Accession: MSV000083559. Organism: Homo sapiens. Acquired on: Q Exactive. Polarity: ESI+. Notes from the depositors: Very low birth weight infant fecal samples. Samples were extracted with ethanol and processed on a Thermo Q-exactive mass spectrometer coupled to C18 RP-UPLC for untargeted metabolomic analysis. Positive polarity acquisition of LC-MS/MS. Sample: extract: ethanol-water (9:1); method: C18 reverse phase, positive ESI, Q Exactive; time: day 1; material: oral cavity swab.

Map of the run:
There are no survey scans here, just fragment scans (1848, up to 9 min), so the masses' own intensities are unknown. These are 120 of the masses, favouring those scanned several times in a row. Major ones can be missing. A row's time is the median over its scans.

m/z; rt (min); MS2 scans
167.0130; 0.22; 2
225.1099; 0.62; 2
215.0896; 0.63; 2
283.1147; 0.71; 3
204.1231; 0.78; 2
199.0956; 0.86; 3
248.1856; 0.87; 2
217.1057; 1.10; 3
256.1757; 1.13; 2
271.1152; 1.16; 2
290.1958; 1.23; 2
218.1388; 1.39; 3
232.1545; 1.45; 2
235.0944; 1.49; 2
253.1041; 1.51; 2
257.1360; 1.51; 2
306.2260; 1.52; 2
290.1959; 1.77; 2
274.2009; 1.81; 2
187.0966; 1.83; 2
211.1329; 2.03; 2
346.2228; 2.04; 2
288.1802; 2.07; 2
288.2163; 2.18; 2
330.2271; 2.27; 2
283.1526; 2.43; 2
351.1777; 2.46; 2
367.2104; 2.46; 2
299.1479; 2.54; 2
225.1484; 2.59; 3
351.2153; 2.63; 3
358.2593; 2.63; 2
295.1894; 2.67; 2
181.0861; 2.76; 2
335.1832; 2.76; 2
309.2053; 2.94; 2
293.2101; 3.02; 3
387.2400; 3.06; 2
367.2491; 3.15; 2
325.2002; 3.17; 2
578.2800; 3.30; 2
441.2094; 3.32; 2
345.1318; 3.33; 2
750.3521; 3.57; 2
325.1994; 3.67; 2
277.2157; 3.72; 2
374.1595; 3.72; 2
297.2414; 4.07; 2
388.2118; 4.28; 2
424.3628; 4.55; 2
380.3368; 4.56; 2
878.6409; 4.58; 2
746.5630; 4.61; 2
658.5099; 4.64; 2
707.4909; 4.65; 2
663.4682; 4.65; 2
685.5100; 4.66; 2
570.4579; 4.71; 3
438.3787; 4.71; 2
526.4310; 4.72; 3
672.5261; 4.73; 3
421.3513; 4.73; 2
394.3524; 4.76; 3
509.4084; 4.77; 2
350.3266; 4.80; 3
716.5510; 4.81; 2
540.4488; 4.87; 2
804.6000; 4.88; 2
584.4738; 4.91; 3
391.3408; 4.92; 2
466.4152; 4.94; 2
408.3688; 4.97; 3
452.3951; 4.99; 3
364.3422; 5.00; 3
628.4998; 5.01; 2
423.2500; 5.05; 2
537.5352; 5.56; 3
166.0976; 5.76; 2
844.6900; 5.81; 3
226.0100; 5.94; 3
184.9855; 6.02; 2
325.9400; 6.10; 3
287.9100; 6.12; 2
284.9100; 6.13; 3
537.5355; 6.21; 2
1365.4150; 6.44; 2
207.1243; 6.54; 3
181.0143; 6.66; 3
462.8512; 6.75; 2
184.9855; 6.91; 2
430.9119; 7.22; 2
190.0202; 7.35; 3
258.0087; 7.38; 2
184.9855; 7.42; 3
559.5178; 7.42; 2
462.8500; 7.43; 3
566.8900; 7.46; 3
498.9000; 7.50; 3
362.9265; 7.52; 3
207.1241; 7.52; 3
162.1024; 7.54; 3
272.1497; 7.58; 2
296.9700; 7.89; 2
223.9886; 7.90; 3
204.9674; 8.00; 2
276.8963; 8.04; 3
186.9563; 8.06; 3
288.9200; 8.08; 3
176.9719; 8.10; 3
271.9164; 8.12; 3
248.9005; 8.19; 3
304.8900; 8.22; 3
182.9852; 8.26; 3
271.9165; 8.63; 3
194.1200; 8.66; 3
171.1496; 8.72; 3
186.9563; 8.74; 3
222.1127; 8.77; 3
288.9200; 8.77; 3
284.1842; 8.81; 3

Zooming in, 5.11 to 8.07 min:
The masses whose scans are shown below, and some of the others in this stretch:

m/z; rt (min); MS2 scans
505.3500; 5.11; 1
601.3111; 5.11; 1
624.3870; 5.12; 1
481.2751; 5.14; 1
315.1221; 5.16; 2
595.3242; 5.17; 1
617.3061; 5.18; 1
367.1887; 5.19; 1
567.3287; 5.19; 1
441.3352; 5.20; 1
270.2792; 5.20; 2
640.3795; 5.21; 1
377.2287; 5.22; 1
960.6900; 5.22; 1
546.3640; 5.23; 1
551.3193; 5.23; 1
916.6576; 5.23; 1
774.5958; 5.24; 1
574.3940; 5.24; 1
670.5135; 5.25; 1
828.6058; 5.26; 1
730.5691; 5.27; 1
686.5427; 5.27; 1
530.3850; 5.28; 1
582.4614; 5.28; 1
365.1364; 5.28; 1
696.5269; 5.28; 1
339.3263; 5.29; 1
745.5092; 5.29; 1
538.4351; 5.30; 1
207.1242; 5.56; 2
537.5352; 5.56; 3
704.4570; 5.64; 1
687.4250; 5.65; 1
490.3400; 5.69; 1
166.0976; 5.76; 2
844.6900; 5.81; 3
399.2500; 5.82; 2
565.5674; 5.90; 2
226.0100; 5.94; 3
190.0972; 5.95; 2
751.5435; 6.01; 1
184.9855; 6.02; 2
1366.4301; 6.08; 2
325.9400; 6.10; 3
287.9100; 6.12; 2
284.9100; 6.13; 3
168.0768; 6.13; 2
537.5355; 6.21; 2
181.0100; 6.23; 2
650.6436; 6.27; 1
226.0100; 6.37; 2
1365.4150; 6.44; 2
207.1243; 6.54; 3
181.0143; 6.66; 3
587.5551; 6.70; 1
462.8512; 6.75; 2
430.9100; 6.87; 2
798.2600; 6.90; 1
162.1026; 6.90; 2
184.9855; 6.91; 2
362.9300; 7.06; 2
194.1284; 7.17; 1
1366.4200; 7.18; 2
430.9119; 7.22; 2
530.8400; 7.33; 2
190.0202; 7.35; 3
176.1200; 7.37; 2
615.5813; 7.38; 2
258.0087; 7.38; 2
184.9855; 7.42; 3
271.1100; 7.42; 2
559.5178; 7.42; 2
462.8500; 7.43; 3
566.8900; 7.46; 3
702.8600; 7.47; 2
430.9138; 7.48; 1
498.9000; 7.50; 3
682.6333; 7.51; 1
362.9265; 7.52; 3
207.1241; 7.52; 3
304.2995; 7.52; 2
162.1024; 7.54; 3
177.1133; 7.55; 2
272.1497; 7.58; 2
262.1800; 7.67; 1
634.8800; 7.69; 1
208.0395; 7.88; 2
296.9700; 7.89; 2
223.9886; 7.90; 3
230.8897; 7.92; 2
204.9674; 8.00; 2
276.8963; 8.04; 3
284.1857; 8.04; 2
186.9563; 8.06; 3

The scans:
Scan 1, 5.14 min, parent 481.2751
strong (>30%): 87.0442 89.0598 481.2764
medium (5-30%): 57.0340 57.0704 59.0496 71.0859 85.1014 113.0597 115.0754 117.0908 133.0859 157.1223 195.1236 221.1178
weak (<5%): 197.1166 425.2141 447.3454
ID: Precursor loses C4H8 to 425.2141. Ion C24H42NaO8+, likely [M+Na]+ of C24H42O8; structure open. Class: Carboxylic acids and derivatives. This ion alone may not settle the call.

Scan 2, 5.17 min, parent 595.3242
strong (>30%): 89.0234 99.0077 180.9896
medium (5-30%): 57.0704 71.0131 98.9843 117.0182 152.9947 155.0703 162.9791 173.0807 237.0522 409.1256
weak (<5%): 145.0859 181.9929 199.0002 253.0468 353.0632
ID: Assigned product ions: 180.9896 C4H6O6P+, 99.0077 C4H3O3+, 89.0234 C3H5O3+, 57.0704 C4H9+. Best ion formula, uncertain: C28H52O11P+.

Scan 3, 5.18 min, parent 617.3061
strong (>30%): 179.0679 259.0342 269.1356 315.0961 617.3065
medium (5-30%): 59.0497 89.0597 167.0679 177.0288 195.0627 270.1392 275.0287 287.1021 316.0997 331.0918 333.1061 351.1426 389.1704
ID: Low-mass fragments fit 89.0597 C4H9O2+, 59.0497 C3H7O+. Formula: undetermined. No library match.

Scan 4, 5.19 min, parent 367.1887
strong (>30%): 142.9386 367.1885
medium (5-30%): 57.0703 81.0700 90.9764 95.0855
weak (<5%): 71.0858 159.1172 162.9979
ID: Low-mass fragments fit 95.0855 C7H11+, 81.0700 C6H9+, 57.0703 C4H9+. Formula: undetermined. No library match.

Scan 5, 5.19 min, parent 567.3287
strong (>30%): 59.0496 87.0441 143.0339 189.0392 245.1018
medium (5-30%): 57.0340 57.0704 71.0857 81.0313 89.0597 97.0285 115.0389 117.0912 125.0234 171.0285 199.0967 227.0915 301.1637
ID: Low-mass fragments fit 115.0389 C5H7O3+, 89.0597 C4H9O2+, 87.0441 C4H7O2+, 59.0496 C3H7O+, 57.0704 C4H9+. Often a marker: 89.0597 (polyethylene glycol unit); isomers are possible. Tentative formulas, best first: C32H48NaO7+ 0.16. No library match.

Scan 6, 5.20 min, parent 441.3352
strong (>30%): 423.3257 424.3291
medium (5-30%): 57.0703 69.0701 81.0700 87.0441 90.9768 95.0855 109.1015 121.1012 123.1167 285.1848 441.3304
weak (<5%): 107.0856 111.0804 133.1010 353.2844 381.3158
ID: Precursor loses H2O to 423.3257. Assigned product ions: 423.3257 C29H43O2+, 285.1848 C19H25O2+, 123.1167 C9H15+, 95.0855 C7H11+. Ion C29H45O3+, likely [M+H]+ of C29H44O3; structure open.

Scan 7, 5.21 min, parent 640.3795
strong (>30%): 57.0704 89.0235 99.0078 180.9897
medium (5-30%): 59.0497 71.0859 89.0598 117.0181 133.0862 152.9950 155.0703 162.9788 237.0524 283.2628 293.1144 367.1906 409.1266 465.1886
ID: Low-mass fragments fit 99.0078 C4H3O3+, 89.0598 C4H9O2+, 89.0235 C3H5O3+, 59.0497 C3H7O+, 57.0704 C4H9+. Often a marker: 89.0598 (polyethylene glycol unit); isomers are possible. Formula: undetermined. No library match.

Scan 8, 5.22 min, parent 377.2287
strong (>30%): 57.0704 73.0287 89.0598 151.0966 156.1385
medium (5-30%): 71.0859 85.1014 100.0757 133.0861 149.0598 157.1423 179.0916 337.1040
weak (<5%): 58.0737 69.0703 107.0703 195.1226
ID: Best ion formula, uncertain: C29H29+. May be an in-source fragment. Some main peaks are unassigned, so the spectrum may be mixed.

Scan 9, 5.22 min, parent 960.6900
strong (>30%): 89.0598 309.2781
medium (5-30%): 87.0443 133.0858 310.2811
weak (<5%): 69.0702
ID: Low-mass fragments fit 89.0598 C4H9O2+, 87.0443 C4H7O2+. Often a marker: 89.0598 (polyethylene glycol unit); isomers are possible. Formula: undetermined. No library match.

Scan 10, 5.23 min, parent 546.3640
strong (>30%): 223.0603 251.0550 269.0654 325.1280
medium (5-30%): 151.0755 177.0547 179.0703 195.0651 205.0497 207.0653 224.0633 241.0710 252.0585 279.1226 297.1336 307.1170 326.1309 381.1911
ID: Ion C28H52NO9+, likely [M+NH4]+ of C28H48O9; structure open.

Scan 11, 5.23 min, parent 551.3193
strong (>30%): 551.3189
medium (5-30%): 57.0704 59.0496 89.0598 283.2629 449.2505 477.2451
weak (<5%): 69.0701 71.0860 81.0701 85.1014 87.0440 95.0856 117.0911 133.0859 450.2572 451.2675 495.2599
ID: Comes out with scan 10, and together they fit one molecule, C28H48O9, as [M+NH4]+ there and [M+Na]+ here. The ion is then C28H48NaO9+.

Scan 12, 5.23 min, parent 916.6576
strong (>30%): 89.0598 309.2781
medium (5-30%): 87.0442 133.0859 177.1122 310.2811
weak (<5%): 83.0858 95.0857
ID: Likely CCCCCCCCC=CCCCCCCCC(=O)OCCOCCOCCOCCOCCOCCOCCOCCOCCOCCOCCOCCOCCOCCO or a close isomer (C46H90O16, [M+NH4]+).

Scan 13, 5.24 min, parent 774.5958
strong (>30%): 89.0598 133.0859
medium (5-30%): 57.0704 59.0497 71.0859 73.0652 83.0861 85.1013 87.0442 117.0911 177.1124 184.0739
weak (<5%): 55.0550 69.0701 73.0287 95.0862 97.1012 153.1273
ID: Tentatively CCCCCCCCCCCCCCCOCCOCCOCCOCCOCCOCCOCCOCCOCCOCCOCCOCCO or a related isomer (C39H80O13, [M+NH4]+). Class: Organooxygen compounds.

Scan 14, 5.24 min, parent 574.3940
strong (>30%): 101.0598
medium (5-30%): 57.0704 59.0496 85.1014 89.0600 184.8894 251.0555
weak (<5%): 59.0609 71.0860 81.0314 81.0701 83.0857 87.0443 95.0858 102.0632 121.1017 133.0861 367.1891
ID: Low-mass fragments fit 89.0600 C4H9O2+, 85.1014 C6H13+, 59.0496 C3H7O+, 57.0704 C4H9+. Formula: undetermined. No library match.

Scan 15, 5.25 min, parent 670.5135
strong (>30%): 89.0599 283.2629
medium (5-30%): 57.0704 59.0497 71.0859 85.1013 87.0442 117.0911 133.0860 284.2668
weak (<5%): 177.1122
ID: Tentatively CCCCCCCCCCCCCCCC(=O)OCCOCCOCCOCCOCCOCCOCCOCCOCCO or a related isomer (C34H68O11, [M+NH4]+). Class: Fatty Acyls.

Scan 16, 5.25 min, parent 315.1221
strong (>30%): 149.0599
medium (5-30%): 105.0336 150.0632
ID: Peaks explained: 149.0599 C9H9O2+, 105.0336 C7H5O+. [M+H]+ of C18H18O5, probably Diethylene glycol dibenzoate, O=C(OCCOCCOC(=O)c1ccccc1)c1ccccc1.
Possible structures for C18H18O5 [M+H]+ (probability): Diethylene glycol dibenzoate, O=C(OCCOCCOC(=O)c1ccccc1)c1ccccc1: 84% | other: 16%

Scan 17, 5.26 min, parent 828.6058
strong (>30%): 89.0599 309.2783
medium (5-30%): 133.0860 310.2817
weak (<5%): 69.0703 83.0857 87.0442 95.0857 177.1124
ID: Tentatively CCCCCCCCC=CCCCCCCCC(=O)OCCOCCOCCOCCOCCOCCOCCOCCOCCOCCOCCOCCO or a related isomer (C42H82O14, [M+NH4]+).

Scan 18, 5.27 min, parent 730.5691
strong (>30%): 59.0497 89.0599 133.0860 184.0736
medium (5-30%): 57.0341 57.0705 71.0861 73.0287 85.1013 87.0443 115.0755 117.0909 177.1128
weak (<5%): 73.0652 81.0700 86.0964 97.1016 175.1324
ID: Low-mass fragments fit 89.0599 C4H9O2+, 87.0443 C4H7O2+, 71.0861 C5H11+, 59.0497 C3H7O+, 57.0705 C4H9+. Often a marker: 89.0599 (polyethylene glycol unit); isomers are possible. Formula: undetermined. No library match.

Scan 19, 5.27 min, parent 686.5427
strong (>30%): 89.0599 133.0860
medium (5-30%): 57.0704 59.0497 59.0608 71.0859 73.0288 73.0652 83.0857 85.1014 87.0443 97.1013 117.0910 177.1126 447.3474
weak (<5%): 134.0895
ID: Tentatively CCCCCCCCCCCCCCCOCCOCCOCCOCCOCCOCCOCCOCCOCCOCCO or a related isomer (C35H72O11, [M+NH4]+). Class: Organooxygen compounds.
Possible structures for C35H72O11 [M+NH4]+ (probability): CCCCCCCCCCCCCCCOCCOCCOCCOCCOCCOCCOCCOCCOCCOCCO: 40% | other: 60%

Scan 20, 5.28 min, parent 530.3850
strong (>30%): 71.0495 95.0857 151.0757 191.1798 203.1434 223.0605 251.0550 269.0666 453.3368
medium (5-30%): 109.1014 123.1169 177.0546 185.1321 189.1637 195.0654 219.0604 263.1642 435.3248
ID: Ion C32H52NO5+, likely [M+NH4]+ of C32H48O5; structure open.
Possible structures for C32H48O5 [M+NH4]+ (probability): CC(=O)OC1CCC2(C)C(CCC3(C)C2CCC2C4=C(C(C)C)C(=O)CC4(C(=O)O)CCC23C)C1(C)C: 9% | CC(=O)OC1CCC2(C)C(CCC3(C)C2CC=C2C4CC5(C)C(=O)OC5C(O)C4(C)CCC23C)C1(C)C: 3% | other: 88%

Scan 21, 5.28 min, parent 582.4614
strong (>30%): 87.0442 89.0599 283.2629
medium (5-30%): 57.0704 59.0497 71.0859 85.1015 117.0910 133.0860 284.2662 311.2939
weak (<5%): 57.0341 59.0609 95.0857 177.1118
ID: Peaks explained: 283.2629 C18H35O2+, 89.0599 C4H9O2+, 87.0442 C4H7O2+, 59.0497 C3H7O+. Tentatively CCCCCCCCCCCCCCCC(=O)OCCOCCOCCOCCOCCOCCOCCO or a related isomer (C30H60O9, [M+NH4]+).

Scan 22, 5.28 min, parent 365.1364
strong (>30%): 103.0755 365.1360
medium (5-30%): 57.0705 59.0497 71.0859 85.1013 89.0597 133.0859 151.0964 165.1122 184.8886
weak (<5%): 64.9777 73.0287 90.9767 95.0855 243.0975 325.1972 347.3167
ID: Tentatively Di(propylene glycol) dibenzoate, CC(COCC(C)OC(=O)c1ccccc1)OC(=O)c1ccccc1 or a related isomer (C20H22O5, [M+Na]+). This ion alone may not settle the call.

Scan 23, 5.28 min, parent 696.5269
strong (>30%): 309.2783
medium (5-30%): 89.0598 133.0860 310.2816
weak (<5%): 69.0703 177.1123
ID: Tentatively CCCCCCCCC=CCCCCCCCC(=O)OCCOCCOCCOCCOCCOCCOCCOCCOCCO or a related isomer (C36H70O11, [M+NH4]+). Class: Fatty Acyls.

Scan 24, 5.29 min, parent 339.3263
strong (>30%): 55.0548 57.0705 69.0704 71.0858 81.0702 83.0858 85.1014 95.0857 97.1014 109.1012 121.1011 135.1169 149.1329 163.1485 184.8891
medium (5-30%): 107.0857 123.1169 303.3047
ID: Precursor loses 2 H2O to 303.3047. Ion C22H43O2+, likely [M+H-H2O]+ of C22H44O3; structure open. Class: Fatty Acyls.

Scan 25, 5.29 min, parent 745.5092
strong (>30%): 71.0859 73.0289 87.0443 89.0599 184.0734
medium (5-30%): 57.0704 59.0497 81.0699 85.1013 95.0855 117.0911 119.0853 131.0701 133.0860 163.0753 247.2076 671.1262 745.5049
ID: Low-mass fragments fit 89.0599 C4H9O2+, 87.0443 C4H7O2+, 73.0289 C3H5O2+, 71.0859 C5H11+, 57.0704 C4H9+. Often a marker: 89.0599 (polyethylene glycol unit); isomers are possible. Formula: undetermined. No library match.

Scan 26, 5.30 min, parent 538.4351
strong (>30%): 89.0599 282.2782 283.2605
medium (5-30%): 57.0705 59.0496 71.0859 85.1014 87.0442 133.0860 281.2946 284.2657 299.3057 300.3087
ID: Best ion formula, uncertain: C28H60NO8+. This scan alone may not settle the call.

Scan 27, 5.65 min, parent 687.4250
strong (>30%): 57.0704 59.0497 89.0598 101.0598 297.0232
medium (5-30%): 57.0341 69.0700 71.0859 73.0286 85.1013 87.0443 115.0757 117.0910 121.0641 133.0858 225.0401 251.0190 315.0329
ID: Low-mass fragments fit 89.0598 C4H9O2+, 87.0443 C4H7O2+, 71.0859 C5H11+, 59.0497 C3H7O+, 57.0704 C4H9+. Often a marker: 89.0598 (polyethylene glycol unit); isomers are possible. Tentative formulas, best first: C36H64O10P+ 0.11. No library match.

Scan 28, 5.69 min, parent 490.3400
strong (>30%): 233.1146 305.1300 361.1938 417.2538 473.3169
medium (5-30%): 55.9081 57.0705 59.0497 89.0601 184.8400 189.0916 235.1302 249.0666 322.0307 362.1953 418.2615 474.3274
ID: Low-mass fragments fit 89.0601 C4H9O2+, 59.0497 C3H7O+, 57.0705 C4H9+. Tentative formulas, best first: C31H44N3O2+ 0.31. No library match.

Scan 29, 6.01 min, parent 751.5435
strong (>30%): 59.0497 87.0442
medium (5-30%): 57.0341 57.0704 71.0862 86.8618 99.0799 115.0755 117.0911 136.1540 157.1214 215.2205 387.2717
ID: Low-mass fragments fit 87.0442 C4H7O2+, 71.0862 C5H11+, 59.0497 C3H7O+, 57.0704 C4H9+, 57.0341 C3H5O+. Tentative formulas, best first: C40H80O10P+ 0.15. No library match.

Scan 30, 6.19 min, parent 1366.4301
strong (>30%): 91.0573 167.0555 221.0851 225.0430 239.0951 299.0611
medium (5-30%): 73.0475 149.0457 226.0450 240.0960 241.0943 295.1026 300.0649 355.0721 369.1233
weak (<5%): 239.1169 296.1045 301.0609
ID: Reads as siloxane background ion.

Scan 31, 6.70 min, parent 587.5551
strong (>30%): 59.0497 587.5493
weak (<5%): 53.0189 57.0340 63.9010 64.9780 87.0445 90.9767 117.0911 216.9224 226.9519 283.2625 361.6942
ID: Low-mass fragments fit 87.0445 C4H7O2+, 59.0497 C3H7O+, 57.0340 C3H5O+. Formula: undetermined. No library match.

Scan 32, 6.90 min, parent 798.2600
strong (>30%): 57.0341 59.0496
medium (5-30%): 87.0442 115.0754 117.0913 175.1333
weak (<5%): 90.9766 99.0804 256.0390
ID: Low-mass fragments fit 87.0442 C4H7O2+, 59.0496 C3H7O+, 57.0341 C3H5O+. Formula: undetermined. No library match.

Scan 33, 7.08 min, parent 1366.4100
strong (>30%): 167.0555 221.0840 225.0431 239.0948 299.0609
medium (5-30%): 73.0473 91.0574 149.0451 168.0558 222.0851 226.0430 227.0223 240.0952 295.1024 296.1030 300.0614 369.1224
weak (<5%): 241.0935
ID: Reads as siloxane background ion.

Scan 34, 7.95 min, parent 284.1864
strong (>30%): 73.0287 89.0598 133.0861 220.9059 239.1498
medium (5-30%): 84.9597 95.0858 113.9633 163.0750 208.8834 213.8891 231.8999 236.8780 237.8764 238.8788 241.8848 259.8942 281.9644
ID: Best ion formula, uncertain: C15H26NO4+. This scan alone may not settle the call.

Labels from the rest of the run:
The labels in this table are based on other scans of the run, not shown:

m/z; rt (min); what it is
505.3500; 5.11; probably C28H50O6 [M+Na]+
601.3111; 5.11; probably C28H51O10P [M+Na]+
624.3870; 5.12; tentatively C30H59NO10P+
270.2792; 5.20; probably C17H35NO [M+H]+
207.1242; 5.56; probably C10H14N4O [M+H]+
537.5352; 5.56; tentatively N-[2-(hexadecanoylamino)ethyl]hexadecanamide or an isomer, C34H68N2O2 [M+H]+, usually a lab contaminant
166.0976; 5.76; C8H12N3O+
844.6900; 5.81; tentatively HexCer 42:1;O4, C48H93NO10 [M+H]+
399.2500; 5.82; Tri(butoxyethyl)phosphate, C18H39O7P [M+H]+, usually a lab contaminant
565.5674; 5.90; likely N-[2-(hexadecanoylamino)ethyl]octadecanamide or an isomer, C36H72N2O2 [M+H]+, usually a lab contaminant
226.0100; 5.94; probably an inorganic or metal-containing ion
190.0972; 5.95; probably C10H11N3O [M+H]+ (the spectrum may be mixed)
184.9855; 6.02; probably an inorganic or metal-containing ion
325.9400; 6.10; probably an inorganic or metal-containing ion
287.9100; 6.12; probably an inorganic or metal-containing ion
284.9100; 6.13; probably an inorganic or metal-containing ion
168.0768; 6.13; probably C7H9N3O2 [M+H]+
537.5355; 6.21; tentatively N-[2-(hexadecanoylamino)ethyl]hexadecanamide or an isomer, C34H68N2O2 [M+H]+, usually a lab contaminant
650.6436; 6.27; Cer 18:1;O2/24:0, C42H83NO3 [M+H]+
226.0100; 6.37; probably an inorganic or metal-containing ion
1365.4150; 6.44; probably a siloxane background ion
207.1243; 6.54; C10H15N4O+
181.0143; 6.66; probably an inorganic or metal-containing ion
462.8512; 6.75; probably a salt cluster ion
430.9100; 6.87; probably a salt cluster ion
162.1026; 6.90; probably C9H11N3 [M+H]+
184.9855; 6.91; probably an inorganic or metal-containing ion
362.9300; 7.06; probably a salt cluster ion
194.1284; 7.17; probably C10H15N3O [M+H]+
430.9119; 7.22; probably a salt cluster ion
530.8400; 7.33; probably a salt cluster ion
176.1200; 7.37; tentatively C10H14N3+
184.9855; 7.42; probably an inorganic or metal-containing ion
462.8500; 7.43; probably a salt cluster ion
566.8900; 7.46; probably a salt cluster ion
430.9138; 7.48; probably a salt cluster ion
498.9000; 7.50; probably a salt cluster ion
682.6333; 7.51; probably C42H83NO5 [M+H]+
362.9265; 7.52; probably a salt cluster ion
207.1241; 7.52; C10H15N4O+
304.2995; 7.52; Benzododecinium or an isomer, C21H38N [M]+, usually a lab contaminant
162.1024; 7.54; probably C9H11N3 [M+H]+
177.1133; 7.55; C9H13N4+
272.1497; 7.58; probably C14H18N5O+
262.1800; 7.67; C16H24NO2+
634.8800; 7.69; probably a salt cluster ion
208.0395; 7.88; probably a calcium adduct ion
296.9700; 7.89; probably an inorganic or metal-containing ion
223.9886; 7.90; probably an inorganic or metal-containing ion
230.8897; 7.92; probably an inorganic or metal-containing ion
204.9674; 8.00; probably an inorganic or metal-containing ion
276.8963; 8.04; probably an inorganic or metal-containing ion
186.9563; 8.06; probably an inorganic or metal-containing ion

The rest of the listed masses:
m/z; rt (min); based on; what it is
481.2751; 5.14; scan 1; probably C24H42O8 [M+Na]+
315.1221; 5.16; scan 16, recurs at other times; likely Diethylene glycol dibenzoate, C18H18O5 [M+H]+, usually a lab contaminant (perhaps background, or a peak's tail)
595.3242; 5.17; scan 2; tentatively C28H52O11P+
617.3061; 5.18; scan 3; unknown
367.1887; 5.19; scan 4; unknown
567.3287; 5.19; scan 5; unknown
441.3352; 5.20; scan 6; probably C29H44O3 [M+H]+
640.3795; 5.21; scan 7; unknown
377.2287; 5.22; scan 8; tentatively C29H29+ (the spectrum may be mixed)
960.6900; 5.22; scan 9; unknown
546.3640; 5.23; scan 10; probably C28H48O9 [M+NH4]+
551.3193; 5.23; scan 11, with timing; probably [M+Na]+ of the molecule that gives 546.3640 (C28H48O9)
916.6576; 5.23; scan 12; likely CCCCCCCCC=CCCCCCCCC(=O)OCCOCCOCCOCCOCCOCCOCCOCCOCCOCCOCCOCCOCCOCCO or an isomer, C46H90O16 [M+NH4]+, usually a lab contaminant
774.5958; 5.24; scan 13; tentatively CCCCCCCCCCCCCCCOCCOCCOCCOCCOCCOCCOCCOCCOCCOCCOCCOCCO or an isomer, C39H80O13 [M+NH4]+, usually a lab contaminant
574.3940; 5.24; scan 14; unknown
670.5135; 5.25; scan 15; tentatively CCCCCCCCCCCCCCCC(=O)OCCOCCOCCOCCOCCOCCOCCOCCOCCO or an isomer, C34H68O11 [M+NH4]+, usually a lab contaminant
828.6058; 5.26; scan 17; tentatively CCCCCCCCC=CCCCCCCCC(=O)OCCOCCOCCOCCOCCOCCOCCOCCOCCOCCOCCOCCO or an isomer, C42H82O14 [M+NH4]+, usually a lab contaminant
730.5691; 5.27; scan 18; unknown
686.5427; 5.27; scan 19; tentatively CCCCCCCCCCCCCCCOCCOCCOCCOCCOCCOCCOCCOCCOCCOCCO or an isomer, C35H72O11 [M+NH4]+, usually a lab contaminant
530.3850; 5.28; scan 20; probably C32H48O5 [M+NH4]+
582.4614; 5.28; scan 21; tentatively CCCCCCCCCCCCCCCC(=O)OCCOCCOCCOCCOCCOCCOCCO or an isomer, C30H60O9 [M+NH4]+, usually a lab contaminant
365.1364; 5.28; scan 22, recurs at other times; tentatively Di(propylene glycol) dibenzoate or an isomer, C20H22O5 [M+Na]+, usually a lab contaminant (perhaps background, or a peak's tail)
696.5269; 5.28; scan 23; tentatively CCCCCCCCC=CCCCCCCCC(=O)OCCOCCOCCOCCOCCOCCOCCOCCOCCO or an isomer, C36H70O11 [M+NH4]+, usually a lab contaminant
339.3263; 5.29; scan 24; probably C22H44O3 [M+H-H2O]+
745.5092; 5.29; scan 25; unknown
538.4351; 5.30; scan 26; tentatively C28H60NO8+
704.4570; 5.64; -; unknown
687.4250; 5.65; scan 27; unknown
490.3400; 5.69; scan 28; unknown
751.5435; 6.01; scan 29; unknown
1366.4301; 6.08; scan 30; probably a siloxane background ion
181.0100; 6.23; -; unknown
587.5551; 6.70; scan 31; unknown
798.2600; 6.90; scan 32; unknown
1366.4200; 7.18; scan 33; probably a siloxane background ion
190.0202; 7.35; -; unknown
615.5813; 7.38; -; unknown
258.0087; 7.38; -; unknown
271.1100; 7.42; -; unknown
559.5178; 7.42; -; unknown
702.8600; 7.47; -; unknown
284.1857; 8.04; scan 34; tentatively C15H26NO4+

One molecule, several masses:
- At 5.23 min, 2 masses probably come from one molecule, C28H48O9: 546.3640 [M+NH4]+ and 551.3193 [M+Na]+.